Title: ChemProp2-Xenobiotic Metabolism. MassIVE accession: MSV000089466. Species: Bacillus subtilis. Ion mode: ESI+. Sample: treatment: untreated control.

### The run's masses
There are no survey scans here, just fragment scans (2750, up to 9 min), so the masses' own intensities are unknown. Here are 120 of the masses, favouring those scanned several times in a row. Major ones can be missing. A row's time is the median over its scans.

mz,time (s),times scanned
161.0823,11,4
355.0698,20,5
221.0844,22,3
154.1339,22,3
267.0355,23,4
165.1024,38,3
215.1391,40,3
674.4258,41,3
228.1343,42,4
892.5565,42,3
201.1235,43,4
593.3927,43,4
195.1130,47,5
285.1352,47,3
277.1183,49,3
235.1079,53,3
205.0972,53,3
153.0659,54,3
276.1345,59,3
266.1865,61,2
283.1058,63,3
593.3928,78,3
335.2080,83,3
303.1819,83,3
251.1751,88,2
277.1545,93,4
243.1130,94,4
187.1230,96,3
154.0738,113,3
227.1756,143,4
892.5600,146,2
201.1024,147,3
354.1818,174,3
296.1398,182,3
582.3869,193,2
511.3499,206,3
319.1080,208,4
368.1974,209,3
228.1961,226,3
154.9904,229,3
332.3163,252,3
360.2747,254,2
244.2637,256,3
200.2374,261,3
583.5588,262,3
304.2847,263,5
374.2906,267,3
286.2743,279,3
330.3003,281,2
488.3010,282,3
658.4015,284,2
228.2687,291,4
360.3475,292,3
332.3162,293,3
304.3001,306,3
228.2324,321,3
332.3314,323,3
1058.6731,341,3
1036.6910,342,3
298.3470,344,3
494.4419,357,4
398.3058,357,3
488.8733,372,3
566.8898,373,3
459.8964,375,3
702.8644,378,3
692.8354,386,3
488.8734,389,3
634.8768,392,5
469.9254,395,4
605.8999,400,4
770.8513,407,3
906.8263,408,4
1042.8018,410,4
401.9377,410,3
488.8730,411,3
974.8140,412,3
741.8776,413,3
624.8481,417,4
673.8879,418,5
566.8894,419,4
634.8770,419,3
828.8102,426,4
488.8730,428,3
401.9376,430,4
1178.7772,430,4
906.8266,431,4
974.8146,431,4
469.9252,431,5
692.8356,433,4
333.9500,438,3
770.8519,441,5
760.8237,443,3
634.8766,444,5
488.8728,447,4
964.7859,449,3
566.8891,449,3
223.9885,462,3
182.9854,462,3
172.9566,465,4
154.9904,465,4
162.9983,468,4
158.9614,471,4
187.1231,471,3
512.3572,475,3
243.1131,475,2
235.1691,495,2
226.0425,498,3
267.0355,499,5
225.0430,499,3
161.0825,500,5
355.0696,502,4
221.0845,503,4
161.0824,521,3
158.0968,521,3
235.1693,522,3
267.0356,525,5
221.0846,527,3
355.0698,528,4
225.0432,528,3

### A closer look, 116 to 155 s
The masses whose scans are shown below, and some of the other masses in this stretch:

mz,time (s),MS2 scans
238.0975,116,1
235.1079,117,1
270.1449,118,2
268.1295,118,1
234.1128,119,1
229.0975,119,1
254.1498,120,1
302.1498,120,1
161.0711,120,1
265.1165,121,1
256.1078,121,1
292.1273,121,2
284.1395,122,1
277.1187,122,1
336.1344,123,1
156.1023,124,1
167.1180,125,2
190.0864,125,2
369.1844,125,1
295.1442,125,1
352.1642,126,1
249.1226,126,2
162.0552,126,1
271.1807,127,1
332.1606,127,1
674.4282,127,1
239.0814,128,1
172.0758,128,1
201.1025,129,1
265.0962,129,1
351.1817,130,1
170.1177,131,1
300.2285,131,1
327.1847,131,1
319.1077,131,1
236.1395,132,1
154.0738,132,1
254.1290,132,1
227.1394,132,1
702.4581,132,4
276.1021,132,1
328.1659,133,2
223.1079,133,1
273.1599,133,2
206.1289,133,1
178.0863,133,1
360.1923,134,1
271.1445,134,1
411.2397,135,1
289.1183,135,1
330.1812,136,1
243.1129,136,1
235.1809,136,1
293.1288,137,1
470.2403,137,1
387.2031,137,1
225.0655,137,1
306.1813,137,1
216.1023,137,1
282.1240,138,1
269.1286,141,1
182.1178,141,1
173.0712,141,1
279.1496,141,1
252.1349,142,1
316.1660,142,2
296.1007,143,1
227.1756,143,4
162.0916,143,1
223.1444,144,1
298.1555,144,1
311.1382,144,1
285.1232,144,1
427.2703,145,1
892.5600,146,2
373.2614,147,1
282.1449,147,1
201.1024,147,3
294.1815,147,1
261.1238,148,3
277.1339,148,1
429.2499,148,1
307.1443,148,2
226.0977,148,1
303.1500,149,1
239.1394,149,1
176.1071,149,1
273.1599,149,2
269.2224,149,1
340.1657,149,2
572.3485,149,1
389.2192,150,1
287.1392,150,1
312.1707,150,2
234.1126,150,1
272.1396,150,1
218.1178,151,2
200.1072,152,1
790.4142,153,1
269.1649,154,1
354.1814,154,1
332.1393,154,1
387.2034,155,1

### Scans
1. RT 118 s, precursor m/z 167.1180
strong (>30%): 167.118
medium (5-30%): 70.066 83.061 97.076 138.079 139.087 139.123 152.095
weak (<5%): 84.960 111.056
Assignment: Neutral losses: CO to 139.123, C2H4 to 139.087, C4H8 to 111.056. Assigned ions: 139.123 C8H15N2+, 97.076 C5H9N2+, 83.061 C4H7N2+. [M+H]+ of C9H14N2O; best candidate, uncertain: CCC(C)c1nccnc1OC. Class: Diazines.
Candidates for C9H14N2O [M+H]+, with the chance of each:
0.69 CCC(C)c1nccnc1OC
0.31 none of these

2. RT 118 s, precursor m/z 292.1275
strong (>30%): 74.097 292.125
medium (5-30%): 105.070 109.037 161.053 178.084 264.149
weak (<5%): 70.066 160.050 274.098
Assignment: By mass alone: 105.070 C8H9+, 74.097 C4H12N+, 70.066 C4H8N+. No confident formula. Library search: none.

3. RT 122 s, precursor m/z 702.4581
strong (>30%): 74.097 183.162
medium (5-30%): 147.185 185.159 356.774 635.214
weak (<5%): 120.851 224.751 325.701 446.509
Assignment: By mass alone: 74.097 C4H12N+. Tentative formulas, best first: C40H64NO9+, score 0.47. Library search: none.

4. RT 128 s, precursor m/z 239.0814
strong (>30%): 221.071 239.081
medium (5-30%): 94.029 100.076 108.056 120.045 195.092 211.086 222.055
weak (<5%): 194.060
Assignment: Neutral losses: NH3 to 222.055, H2O to 221.071, CO to 211.086, CO2 to 195.092. Assigned product ions: 221.071 C14H9N2O+, 94.029 C5H4NO+. Ion C14H11N2O2+, likely [M+H]+ of C14H10N2O2; structure open.

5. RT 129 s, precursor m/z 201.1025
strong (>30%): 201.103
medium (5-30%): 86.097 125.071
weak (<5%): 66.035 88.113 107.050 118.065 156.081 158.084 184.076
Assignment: Assigned ions: 125.071 C6H9N2O+, 66.035 C4H4N+. Ion C12H13N2O+, likely [M+H]+ of C12H12N2O; structure open.

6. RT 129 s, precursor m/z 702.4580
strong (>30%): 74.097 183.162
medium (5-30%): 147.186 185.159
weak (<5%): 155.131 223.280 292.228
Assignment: Tentative formulas, best first: C40H64NO9+, score 0.56. The first would be C40H63NO9 as [M+H]+. Under C40H64NO9+: assigned product ions: 292.228 C18H30NO2+, 74.097 C4H12N+. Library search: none.

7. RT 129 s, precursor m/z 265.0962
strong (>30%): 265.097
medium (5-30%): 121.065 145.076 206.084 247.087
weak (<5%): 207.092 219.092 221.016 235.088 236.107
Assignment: Neutral losses: H2O to 247.087, CH2O2 to 219.092. Fragments: 247.087 C16H11N2O+, 235.088 C15H11N2O+, 219.092 C15H11N2+, 207.092 C14H11N2+, 145.076 C9H9N2+, 121.065 C8H9O+. Tentative composition C16H13N2O2+.
Candidates for C16H12N2O2 [M+H]+, with the chance of each:
0.46 Perlolyrine, OCc1ccc(-c2nccc3c2[nH]c2ccccc23)o1
0.06 [2-(9H-pyrido[3,4-b]indol-1-yl)furan-3-yl]methanol, OCc1ccoc1-c1nccc2c1[nH]c1ccccc12
0.48 none of these

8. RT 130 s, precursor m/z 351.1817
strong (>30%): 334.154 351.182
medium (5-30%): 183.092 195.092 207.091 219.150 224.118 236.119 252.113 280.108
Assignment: Tentative composition C20H23N4O2+.

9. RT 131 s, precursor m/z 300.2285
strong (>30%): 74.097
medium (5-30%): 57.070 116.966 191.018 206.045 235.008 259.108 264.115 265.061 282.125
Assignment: By mass alone: 74.097 C4H12N+, 57.070 C4H9+. Tentative formulas, best first: C15H30N3O3+, score 0.18. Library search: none.

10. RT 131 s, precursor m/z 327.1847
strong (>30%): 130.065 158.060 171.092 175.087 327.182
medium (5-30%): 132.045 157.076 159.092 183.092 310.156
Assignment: Tentative composition C18H23N4O2+.

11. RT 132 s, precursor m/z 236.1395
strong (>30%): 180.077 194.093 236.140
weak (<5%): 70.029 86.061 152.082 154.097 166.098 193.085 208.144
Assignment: Neutral losses: C3H6 to 194.093, C4H8 to 180.077. Fragment formulas: 194.093 C9H12N3O2+, 180.077 C8H10N3O2+, 86.061 C4H8NO+. Tentative composition C12H18N3O2+.

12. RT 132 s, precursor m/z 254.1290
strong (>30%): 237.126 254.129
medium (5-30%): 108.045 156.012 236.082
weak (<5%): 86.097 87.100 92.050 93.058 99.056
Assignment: Tentative composition C15H16N3O+. The call may need more than this one scan.
Candidates for C15H15N3O [M+H]+, with the chance of each:
0.28 CC(C)c1nc(O)c(C=C2C=Nc3ccccc32)[nH]1
0.72 none of these

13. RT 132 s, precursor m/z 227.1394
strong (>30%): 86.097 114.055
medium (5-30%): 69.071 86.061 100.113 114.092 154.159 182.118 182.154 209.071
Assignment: Neutral losses: CH3NO to 182.118. Ion C11H19N2O3+, likely [M+H]+ of C11H18N2O3; structure open.
Candidates for C11H18N2O3 [M+H]+, with the chance of each:
0.15 cyclo(L-Leu-L-4-Hyp), CC(C)CC1NC(=O)C2CC(O)CN2C1=O
0.11 CC(C)CC1NC(=O)C2C(O)CCN2C1=O
0.06 CCC(C)C1NC(=O)C2CC(O)CN2C1=O
0.04 CCC(C)C1NC(=O)C2C(O)CCN2C1=O
0.03 CC(C)CC1N=C(O)C2CCC(O)N2C1=O
0.61 none of these

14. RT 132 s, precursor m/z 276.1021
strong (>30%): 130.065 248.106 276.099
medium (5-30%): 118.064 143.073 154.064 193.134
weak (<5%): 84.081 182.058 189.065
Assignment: Neutral losses: CO to 248.106. By mass alone: 130.065 C9H8N+, 84.081 C5H10N+. Possible markers: 130.065 (indole methylene). Tentative formulas, best first: C10H18N3O4S+, score 0.11. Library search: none.

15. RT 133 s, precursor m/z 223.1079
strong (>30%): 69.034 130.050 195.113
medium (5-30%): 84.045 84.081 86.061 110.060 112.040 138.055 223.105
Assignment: Neutral losses: CO to 195.113. Tentative composition C11H15N2O3+.

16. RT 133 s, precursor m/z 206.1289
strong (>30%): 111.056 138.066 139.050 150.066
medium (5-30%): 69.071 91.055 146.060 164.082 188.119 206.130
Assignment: Neutral losses: H2O to 188.119, C4H8 to 150.066, C5H8 to 138.066. Ion C11H16N3O+, likely [M+H]+ of C11H15N3O; structure open.
Candidates for C11H15N3O [M+H]+, with the chance of each:
0.24 5-methyl-N-[(E)-pent-3-enyl]pyrazine-2-carboxamide, CC=CCCNC(=O)c1cnc(C)cn1
0.04 N-(1-cyclopropylethyl)-5-methylpyrazine-2-carboxamide, Cc1cnc(C(=O)NC(C)C2CC2)cn1
0.72 none of these

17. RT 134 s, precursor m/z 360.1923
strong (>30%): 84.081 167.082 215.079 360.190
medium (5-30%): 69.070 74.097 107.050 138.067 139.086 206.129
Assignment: By mass alone: 167.082 C8H11N2O2+, 138.067 C6H8N3O+, 107.050 C7H7O+, 84.081 C5H10N+, 74.097 C4H12N+. Possible markers: 84.081 (lysine or pipecolate immonium). No confident formula. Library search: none.

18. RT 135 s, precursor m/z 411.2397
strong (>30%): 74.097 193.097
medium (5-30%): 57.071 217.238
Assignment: By mass alone: 74.097 C4H12N+. Tentative formulas, best first: C23H31N4O3+, score 0.58. The first would be C23H30N4O3 as [M+H]+. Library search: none.

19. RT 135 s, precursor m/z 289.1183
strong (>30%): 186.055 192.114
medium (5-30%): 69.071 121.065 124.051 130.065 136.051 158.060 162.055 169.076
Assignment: Tentative composition C15H17N2O4+. The call may need more than this one scan.
Candidates for C15H16N2O4 [M+H]+, with the chance of each:
0.31 O=C(O)CCC1NC(C(=O)O)Cc2c1[nH]c1ccccc21
0.69 none of these

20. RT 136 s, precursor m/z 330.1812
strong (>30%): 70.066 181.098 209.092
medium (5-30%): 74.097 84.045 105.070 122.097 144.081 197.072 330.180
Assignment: By mass alone: 144.081 C10H10N+, 122.097 C8H12N+, 105.070 C8H9+, 74.097 C4H12N+. No confident formula. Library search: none.

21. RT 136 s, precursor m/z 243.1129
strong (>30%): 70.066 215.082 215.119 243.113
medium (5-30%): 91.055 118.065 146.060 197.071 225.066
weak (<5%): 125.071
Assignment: Neutral losses: CO to 215.119, C2H4 to 215.082. Ion C14H15N2O2+, likely [M+H]+ of C14H14N2O2; structure open.
Candidates, with the chance of each:
0.47 O=C1NC(=Cc2ccccc2)C(=O)N2CCCC12 as [M+H]+
0.04 O=C1NC(C(O)c2ccccc2)C(=O)N2CCCC12 as [M+H-H2O]+
0.49 none of these

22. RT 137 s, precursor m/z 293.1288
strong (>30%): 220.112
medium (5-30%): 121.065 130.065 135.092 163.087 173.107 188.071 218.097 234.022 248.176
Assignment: Assigned ions: 220.112 C16H14N+, 135.092 C8H11N2+. Likely O=C(O)C1Cc2c([nH]c3ccccc23)C(c2ccccc2)N1 (C18H16N2O2, [M+H]+).
Candidates for C18H16N2O2 [M+H]+, with the chance of each:
0.75 O=C(O)C1Cc2c([nH]c3ccccc23)C(c2ccccc2)N1
0.25 none of these

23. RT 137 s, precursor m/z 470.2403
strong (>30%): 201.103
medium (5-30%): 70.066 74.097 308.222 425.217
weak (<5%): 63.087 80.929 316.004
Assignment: By mass alone: 74.097 C4H12N+, 70.066 C4H8N+. No confident formula. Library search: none.

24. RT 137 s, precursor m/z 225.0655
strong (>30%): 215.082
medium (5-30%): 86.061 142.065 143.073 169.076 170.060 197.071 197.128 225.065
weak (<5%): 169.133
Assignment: Neutral losses: CO to 197.071. By mass alone: 142.065 C10H8N+, 86.061 C4H8NO+. No confident formula. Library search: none.

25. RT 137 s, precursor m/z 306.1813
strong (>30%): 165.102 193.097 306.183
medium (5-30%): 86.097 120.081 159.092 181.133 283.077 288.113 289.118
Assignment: Tentative composition C16H24N3O3+.

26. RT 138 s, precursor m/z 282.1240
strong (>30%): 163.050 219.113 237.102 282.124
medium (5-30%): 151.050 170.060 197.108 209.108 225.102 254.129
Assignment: Neutral losses: CO to 254.129, CH3NO to 237.102. Assigned product ions: 254.129 C15H16N3O+, 237.102 C15H13N2O+, 163.050 C8H7N2O2+, 151.050 C7H7N2O2+. The ion is C16H16N3O2+.

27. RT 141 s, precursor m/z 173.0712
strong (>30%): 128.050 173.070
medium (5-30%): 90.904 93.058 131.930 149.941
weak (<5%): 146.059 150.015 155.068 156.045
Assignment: Neutral losses: NH3 to 156.045, CH3NO to 128.050. Tentative composition C10H9N2O+. The call may need more than this one scan.

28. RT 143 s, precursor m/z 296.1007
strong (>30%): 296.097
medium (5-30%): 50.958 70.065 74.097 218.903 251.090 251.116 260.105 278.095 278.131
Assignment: By mass alone: 74.097 C4H12N+, 70.065 C4H8N+. Possible markers: 70.065 (proline immonium). No confident formula. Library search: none.

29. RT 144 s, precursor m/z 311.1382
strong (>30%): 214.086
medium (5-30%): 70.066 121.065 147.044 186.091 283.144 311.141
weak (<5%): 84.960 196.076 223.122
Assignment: By mass alone: 121.065 C8H9O+, 70.066 C4H8N+. Possible markers: 70.066 (proline immonium). Tentative formulas, best first: C10H23N4O5S+, score 0.45. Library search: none.

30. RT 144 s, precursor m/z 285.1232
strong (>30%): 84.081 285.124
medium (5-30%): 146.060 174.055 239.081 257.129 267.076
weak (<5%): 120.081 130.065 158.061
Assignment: Neutral losses: CO to 257.129. Fragment formulas: 146.060 C9H8NO+, 84.081 C5H10N+. Ion C16H17N2O3+, likely [M+H]+ of C16H16N2O3; structure open.

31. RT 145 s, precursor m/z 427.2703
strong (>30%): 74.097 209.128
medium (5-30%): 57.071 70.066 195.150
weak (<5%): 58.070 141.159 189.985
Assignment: By mass alone: 74.097 C4H12N+. Tentative formulas, best first: C24H35N4O3+, score 0.22. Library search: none.

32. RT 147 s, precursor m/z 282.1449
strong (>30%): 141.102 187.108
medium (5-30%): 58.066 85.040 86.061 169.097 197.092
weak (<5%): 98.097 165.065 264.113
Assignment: Ion C13H20N3O4+, likely [M+H]+ of C13H19N3O4; structure open.
Candidates for C13H19N3O4 [M+H]+, with the chance of each:
0.16 CC(C)CC1NC(=O)N(CC(=O)N2CCCC2=O)C1=O (in silico)
0.84 none of these

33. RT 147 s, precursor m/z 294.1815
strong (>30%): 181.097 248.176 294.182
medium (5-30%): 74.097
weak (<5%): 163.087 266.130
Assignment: Peaks explained: 248.176 C14H22N3O+, 181.097 C9H13N2O2+, 74.097 C4H12N+. Ion C15H24N3O3+, likely [M+H]+ of C15H23N3O3; structure open.

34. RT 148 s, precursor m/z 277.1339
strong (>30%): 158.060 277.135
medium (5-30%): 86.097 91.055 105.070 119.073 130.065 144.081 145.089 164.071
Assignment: The ion is C18H17N2O+.

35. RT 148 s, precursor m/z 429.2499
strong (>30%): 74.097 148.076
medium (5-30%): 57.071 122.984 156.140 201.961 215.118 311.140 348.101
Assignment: Tentative formulas, best first: C23H33N4O4+, score 0.69. The first would be C23H32N4O4 as [M+H]+. Under C23H33N4O4+: fragment formulas: 311.140 C18H19N2O3+, 215.118 C13H15N2O+, 148.076 C9H10NO+, 74.097 C4H12N+, 57.071 C4H9+. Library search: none.

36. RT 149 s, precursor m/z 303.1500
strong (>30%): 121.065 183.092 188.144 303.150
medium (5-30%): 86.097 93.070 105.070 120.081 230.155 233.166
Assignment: By mass alone: 121.065 C8H9O+, 120.081 C8H10N+, 105.070 C8H9+, 93.070 C7H9+, 86.097 C5H12N+. No confident formula. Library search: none.

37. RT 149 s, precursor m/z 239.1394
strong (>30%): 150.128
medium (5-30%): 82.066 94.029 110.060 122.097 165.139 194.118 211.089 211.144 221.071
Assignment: Tentative composition C12H19N2O3+.

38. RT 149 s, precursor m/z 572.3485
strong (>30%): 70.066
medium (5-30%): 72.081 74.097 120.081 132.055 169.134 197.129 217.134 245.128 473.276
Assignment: By mass alone: 169.134 C9H17N2O+, 120.081 C8H10N+, 74.097 C4H12N+, 72.081 C4H10N+. No confident formula. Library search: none.

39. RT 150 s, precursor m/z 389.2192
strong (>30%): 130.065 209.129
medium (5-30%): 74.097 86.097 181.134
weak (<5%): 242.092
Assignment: Tentative composition C20H29N4O4+.

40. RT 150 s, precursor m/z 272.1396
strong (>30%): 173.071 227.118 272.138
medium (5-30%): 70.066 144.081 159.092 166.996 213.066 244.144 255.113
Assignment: Tentative composition C15H18N3O2+.

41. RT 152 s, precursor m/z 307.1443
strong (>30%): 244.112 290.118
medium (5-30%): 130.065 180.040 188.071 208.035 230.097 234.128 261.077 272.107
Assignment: Neutral losses: NH3 to 290.118. [M+H]+ of C19H18N2O2; best candidate, uncertain: O=C(O)C1Cc2c([nH]c3ccccc23)C(Cc2ccccc2)N1.
Candidates for C19H18N2O2 [M+H]+, with the chance of each:
0.70 O=C(O)C1Cc2c([nH]c3ccccc23)C(Cc2ccccc2)N1
0.30 none of these

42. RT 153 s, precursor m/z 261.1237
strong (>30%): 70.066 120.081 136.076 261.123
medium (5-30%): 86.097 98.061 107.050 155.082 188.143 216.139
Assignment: Likely cyclo(tyrosyl-prolyl), O=C1NC(Cc2ccc(O)cc2)C(=O)N2CCCC12 or a close isomer (C14H16N2O3, [M+H]+). Class: Carboxylic acids and derivatives.

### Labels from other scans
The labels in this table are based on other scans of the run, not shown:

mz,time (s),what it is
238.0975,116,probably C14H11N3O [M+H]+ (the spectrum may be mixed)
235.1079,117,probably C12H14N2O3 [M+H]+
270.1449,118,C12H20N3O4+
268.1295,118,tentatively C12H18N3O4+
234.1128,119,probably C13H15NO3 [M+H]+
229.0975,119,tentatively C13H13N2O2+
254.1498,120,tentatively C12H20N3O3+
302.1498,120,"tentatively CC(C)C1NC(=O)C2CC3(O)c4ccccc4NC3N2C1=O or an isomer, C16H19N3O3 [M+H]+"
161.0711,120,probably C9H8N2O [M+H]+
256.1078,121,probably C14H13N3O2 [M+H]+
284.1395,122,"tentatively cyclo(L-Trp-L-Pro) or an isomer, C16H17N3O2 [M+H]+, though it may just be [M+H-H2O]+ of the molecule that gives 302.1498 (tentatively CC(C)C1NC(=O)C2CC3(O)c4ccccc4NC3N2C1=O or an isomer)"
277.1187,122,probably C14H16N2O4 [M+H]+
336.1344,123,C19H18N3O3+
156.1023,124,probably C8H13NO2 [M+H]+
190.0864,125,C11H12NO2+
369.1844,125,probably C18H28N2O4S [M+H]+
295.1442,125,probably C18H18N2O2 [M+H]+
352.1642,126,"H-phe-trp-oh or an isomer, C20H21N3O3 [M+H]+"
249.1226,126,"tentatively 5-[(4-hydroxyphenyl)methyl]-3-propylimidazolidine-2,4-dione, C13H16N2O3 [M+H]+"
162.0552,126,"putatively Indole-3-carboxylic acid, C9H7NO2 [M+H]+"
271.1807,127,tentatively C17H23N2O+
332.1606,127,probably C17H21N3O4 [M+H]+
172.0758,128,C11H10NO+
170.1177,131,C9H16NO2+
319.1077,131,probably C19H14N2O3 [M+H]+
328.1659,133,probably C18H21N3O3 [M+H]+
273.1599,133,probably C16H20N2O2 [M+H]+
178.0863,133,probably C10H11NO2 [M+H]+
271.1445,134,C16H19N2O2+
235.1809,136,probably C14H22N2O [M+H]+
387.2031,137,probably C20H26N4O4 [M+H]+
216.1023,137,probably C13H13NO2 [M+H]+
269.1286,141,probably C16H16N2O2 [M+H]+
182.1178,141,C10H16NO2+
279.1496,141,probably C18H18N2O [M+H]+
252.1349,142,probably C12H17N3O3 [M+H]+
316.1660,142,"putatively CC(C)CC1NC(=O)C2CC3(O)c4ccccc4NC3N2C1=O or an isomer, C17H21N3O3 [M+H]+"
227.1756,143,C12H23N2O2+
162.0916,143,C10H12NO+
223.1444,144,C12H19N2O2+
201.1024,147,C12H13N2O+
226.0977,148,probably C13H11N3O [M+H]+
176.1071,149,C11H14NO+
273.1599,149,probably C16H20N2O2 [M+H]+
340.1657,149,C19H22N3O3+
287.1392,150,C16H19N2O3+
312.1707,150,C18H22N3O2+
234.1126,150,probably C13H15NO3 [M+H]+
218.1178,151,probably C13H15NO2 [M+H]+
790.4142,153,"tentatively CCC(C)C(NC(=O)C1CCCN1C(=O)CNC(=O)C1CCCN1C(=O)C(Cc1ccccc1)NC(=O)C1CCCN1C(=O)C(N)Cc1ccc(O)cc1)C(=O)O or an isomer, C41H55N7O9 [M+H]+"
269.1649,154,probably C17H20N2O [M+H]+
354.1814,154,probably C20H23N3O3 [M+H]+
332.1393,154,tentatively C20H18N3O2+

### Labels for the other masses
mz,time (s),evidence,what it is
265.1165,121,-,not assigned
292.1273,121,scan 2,not assigned
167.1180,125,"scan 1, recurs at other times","tentatively CCC(C)c1nccnc1OC, C9H14N2O [M+H]+ (perhaps background, or a peak's tail)"
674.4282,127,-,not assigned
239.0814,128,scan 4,probably C14H10N2O2 [M+H]+
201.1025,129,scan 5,probably C12H12N2O [M+H]+
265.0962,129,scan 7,tentatively C16H13N2O2+
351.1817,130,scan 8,tentatively C20H23N4O2+
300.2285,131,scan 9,not assigned
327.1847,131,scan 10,tentatively C18H23N4O2+
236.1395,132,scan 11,tentatively C12H18N3O2+
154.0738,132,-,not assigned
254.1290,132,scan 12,tentatively C15H16N3O+
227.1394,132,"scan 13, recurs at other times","probably C11H18N2O3 [M+H]+ (perhaps background, or a peak's tail)"
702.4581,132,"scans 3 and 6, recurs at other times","not assigned (perhaps background, or a peak's tail)"
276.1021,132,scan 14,not assigned
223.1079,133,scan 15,tentatively C11H15N2O3+
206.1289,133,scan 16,probably C11H15N3O [M+H]+
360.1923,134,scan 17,not assigned
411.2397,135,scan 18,not assigned
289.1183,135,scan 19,tentatively C15H17N2O4+
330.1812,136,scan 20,not assigned
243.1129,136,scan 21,probably C14H14N2O2 [M+H]+
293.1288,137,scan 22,"likely O=C(O)C1Cc2c([nH]c3ccccc23)C(c2ccccc2)N1, C18H16N2O2 [M+H]+"
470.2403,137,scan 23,not assigned
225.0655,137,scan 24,not assigned
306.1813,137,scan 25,tentatively C16H24N3O3+
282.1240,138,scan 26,C16H16N3O2+
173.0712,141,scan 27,tentatively C10H9N2O+
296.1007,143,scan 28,not assigned
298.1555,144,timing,probably [M+H-H2O]+ of the molecule that gives 316.1660 (putatively CC(C)CC1NC(=O)C2CC3(O)c4ccccc4NC3N2C1=O or an isomer)
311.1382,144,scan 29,not assigned
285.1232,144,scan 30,probably C16H16N2O3 [M+H]+
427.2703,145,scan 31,not assigned
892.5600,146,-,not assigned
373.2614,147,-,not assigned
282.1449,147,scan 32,probably C13H19N3O4 [M+H]+
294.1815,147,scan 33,probably C15H23N3O3 [M+H]+
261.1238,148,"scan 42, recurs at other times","likely cyclo(tyrosyl-prolyl) or an isomer, C14H16N2O3 [M+H]+ (perhaps background, or a peak's tail)"
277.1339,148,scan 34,C18H17N2O+
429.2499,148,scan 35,not assigned
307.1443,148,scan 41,"tentatively O=C(O)C1Cc2c([nH]c3ccccc23)C(Cc2ccccc2)N1, C19H18N2O2 [M+H]+"
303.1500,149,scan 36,not assigned
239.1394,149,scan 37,tentatively C12H19N2O3+
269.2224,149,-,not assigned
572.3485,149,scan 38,not assigned
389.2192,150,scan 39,tentatively C20H29N4O4+
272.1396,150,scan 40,tentatively C15H18N3O2+
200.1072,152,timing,probably [M+H-H2O]+ of the molecule that gives 218.1178 (C13H15NO2)
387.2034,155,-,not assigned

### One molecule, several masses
- At 142 s, 2 masses probably come from one molecule, putatively CC(C)CC1NC(=O)C2CC3(O)c4ccccc4NC3N2C1=O or an isomer (C17H21N3O3): 316.1660 [M+H]+ and 298.1555 [M+H-H2O]+.
- At 151 s, 2 masses probably come from one molecule, C13H15NO2: 218.1178 [M+H]+ and 200.1072 [M+H-H2O]+.